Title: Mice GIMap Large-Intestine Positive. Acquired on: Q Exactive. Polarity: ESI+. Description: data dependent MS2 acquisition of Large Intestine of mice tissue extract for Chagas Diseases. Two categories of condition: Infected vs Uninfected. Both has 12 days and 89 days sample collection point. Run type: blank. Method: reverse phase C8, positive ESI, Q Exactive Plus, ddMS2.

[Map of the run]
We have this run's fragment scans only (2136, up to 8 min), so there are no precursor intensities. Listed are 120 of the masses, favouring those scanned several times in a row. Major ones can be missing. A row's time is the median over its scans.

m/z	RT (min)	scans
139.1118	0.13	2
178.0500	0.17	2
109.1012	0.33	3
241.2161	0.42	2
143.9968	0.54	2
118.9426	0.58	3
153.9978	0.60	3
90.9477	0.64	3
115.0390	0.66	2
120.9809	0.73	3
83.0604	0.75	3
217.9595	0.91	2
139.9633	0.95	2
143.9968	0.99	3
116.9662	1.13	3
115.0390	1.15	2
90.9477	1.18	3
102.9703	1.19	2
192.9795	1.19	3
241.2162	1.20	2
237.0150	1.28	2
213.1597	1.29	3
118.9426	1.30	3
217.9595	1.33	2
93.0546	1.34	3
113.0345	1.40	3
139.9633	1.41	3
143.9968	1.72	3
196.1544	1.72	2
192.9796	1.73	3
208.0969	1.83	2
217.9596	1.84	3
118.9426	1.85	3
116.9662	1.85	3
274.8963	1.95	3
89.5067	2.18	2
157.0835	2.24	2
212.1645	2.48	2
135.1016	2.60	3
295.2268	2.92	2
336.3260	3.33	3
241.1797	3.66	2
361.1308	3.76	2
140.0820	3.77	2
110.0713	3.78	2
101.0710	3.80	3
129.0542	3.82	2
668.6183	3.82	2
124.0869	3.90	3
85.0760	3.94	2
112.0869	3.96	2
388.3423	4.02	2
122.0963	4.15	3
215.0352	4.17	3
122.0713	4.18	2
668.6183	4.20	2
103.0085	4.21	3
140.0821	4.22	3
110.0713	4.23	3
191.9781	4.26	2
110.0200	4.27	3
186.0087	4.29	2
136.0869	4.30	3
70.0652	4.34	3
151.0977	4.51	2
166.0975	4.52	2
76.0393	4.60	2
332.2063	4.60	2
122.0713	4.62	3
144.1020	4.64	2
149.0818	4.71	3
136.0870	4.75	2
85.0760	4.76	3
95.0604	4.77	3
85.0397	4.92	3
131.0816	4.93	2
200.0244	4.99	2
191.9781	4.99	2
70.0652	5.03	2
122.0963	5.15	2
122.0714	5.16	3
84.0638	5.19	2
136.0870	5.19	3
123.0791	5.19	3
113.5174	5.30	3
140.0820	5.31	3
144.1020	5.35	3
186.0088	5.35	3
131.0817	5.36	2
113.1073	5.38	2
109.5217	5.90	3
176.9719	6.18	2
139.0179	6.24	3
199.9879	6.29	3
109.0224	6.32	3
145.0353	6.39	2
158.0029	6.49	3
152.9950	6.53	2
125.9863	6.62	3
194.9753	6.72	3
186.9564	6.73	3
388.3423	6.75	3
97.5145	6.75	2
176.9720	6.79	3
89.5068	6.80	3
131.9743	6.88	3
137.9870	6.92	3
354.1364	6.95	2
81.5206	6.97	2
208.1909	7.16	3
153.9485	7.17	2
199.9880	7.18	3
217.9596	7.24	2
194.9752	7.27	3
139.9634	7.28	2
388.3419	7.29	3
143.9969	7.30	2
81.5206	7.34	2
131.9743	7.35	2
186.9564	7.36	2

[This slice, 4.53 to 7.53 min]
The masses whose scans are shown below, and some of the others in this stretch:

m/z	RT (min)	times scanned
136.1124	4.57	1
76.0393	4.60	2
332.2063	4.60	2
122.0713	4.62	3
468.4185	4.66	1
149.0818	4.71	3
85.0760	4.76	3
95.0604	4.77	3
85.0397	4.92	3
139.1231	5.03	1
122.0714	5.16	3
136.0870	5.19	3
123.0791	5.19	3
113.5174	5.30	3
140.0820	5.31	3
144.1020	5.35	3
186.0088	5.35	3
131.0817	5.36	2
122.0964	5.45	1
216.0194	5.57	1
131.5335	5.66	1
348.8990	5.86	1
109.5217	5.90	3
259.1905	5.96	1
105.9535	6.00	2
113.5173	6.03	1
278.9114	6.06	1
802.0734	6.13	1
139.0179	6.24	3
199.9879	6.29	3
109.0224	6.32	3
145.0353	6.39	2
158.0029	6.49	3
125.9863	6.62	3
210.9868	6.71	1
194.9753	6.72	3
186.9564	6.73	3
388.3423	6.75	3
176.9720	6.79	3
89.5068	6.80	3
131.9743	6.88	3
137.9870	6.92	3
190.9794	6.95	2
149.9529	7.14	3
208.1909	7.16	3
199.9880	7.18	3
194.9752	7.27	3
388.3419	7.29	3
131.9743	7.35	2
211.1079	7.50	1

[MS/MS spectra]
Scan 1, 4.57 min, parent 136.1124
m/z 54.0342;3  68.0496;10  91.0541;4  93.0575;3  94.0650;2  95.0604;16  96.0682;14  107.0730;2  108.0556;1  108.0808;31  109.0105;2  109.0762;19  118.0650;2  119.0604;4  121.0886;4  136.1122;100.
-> Ion formula C9H14N+; adduct and structure open.

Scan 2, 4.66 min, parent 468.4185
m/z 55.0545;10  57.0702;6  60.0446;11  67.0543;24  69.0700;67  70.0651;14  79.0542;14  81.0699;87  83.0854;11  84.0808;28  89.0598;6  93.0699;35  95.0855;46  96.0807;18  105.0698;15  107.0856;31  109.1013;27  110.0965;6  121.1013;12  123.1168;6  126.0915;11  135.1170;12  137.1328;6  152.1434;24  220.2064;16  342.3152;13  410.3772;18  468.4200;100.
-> Likely formula C32H53NO ([M+H]+, ion C32H54NO+). Class: Prenol lipids.

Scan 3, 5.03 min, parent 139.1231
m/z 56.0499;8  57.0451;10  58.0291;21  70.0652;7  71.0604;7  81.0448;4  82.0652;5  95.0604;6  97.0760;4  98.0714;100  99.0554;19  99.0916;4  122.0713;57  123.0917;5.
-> Ion formula C8H15N2+; adduct and structure open. Another ion of the same compound would help confirm this. Much of the strong signal is not assigned to this ion.

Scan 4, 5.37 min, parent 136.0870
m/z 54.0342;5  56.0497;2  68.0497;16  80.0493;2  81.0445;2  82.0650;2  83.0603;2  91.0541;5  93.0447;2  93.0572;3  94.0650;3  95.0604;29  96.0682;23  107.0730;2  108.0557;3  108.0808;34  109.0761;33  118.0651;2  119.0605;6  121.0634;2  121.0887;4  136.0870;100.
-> Ion formula C7H10N3+; adduct and structure open.

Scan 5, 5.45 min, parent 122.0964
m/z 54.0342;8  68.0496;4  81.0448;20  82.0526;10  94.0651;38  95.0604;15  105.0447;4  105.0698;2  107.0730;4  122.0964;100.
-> Likely formula C8H11N ([M+H]+, ion C8H12N+).

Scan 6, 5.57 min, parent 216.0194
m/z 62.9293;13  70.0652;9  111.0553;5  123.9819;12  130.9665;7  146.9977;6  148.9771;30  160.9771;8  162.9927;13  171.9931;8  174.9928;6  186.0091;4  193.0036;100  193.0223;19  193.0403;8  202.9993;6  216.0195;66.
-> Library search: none. No formula scored well.

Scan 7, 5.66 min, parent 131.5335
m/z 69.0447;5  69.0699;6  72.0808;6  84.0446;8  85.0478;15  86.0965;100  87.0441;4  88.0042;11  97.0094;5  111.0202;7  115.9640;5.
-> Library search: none. No formula scored well.

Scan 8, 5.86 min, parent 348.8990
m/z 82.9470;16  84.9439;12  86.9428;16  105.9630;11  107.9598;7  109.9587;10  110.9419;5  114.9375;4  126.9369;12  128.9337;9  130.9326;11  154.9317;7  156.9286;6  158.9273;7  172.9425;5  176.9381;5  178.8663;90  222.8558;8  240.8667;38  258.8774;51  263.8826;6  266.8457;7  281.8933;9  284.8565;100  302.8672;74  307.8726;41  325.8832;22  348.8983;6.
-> Likely inorganic or metal-containing ion.

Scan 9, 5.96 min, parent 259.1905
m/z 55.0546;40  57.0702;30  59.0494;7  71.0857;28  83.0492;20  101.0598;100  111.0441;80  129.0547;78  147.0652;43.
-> [M+H]+ of C14H26O4; probably Mono(2-ethylhexyl) adipate, CCCCC(CC)COC(=O)CCCCC(=O)O or a near isomer. Class: Fatty Acyls.
Chance of each structure for C14H26O4 [M+H]+:
  Mono(2-ethylhexyl) adipate, CCCCC(CC)COC(=O)CCCCC(=O)O 0.20
  Diisobutyl adipate, CC(C)COC(=O)CCCCC(=O)OCC(C)C 0.04
  other 0.76

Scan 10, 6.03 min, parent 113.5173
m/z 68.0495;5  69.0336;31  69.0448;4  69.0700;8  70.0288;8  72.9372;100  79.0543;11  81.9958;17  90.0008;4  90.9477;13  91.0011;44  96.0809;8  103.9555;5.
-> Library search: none. No formula scored well.

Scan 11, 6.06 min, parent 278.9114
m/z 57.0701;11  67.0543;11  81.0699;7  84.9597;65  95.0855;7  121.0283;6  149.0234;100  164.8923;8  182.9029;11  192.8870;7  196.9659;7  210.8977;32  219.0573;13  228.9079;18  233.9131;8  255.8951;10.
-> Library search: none. No formula scored well. Low-mass fragments fit 67.0543 C5H7+, 57.0701 C4H9+.

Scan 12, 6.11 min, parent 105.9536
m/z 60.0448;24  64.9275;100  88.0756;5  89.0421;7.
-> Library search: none. No formula scored well.

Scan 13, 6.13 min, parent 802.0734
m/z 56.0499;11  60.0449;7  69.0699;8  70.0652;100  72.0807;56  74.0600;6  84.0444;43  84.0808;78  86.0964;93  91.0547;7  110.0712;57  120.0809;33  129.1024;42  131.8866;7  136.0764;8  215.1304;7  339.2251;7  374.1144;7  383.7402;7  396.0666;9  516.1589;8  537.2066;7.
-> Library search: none. No formula scored well. Low-mass fragments fit 110.0712 C5H8N3+, 86.0964 C5H12N+, 84.0808 C5H10N+, 72.0807 C4H10N+, 70.0652 C4H8N+. Commonly read as 110.0712 (histidine immonium), 86.0964 (leucine or isoleucine immonium), 84.0808 (lysine or pipecolate immonium), though other structures fit.

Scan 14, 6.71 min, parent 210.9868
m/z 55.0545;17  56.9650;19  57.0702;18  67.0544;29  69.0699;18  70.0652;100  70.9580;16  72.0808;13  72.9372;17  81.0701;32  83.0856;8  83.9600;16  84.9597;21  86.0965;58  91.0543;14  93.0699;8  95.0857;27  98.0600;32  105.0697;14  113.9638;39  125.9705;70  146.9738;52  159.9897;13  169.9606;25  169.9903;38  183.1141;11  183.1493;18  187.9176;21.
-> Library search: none. No formula scored well.

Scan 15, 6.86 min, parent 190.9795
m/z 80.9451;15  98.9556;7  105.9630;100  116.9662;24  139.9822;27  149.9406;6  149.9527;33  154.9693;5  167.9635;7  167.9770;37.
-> Likely inorganic or metal-containing ion.

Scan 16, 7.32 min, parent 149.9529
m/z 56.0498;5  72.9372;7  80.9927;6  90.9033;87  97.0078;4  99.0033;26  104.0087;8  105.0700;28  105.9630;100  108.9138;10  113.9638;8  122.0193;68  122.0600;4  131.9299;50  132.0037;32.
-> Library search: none. No formula scored well. Losses from the precursor: CO2 to 105.9630.

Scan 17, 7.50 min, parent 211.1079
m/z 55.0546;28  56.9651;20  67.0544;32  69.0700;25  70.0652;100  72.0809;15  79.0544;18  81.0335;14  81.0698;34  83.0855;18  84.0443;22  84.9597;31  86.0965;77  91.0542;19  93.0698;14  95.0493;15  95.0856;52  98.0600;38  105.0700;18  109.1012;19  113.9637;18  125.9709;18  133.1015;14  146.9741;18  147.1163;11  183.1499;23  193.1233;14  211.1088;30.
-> Tentatively Aprobarbital, C=CCC1(C(C)C)C(=O)NC(=O)NC1=O (C10H14N2O3, [M+H]+).
Chance of each structure for C10H14N2O3 [M+H]+:
  Aprobarbital, C=CCC1(C(C)C)C(=O)NC(=O)NC1=O 0.58
  5-[(E)-prop-1-enyl]-5-propyl-1,3-diazinane-2,4,6-trione, CC=CC1(CCC)C(=O)NC(=O)NC1=O 0.03
  other 0.39

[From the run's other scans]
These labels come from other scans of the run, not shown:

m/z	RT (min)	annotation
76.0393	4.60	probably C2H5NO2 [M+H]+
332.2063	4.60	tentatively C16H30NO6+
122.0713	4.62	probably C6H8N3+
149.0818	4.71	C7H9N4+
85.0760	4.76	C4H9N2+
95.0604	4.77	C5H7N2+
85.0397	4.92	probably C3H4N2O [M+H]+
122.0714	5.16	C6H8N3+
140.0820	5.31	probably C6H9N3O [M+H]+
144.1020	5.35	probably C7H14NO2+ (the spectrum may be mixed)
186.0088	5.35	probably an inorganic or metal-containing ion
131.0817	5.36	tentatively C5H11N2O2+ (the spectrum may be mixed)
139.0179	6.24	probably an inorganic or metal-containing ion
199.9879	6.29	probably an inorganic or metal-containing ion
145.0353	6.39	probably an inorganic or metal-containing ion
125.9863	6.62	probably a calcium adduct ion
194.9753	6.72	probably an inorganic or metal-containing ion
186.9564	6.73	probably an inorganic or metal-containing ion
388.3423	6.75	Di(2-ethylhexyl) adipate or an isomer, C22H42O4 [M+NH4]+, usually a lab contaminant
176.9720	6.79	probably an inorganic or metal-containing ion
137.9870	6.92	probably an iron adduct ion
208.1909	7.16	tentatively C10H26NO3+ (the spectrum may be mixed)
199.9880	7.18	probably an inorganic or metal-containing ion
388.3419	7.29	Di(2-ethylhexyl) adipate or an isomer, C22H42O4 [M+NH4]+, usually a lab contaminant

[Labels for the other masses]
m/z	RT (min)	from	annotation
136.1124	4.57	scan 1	probably C9H14N+
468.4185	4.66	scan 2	probably C32H53NO [M+H]+
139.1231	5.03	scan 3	probably C8H15N2+ (the spectrum may be mixed)
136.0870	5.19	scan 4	C7H10N3+
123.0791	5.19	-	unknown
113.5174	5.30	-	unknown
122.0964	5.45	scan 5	probably C8H11N [M+H]+
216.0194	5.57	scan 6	unknown
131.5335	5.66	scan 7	unknown
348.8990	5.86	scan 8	probably an inorganic or metal-containing ion
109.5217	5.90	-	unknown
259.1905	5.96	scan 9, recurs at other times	likely Mono(2-ethylhexyl) adipate or an isomer, C14H26O4 [M+H]+, usually a lab contaminant (perhaps background, or a peak's tail)
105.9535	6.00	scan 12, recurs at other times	unknown (perhaps background, or a peak's tail)
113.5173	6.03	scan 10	unknown
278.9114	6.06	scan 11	unknown
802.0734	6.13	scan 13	unknown
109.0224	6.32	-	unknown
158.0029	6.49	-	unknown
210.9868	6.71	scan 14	unknown
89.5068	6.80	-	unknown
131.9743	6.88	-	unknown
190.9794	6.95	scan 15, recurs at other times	probably an inorganic or metal-containing ion (perhaps background, or a peak's tail)
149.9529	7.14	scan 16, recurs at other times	unknown (perhaps background, or a peak's tail)
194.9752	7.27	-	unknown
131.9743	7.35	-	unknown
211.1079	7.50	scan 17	tentatively Aprobarbital, C10H14N2O3 [M+H]+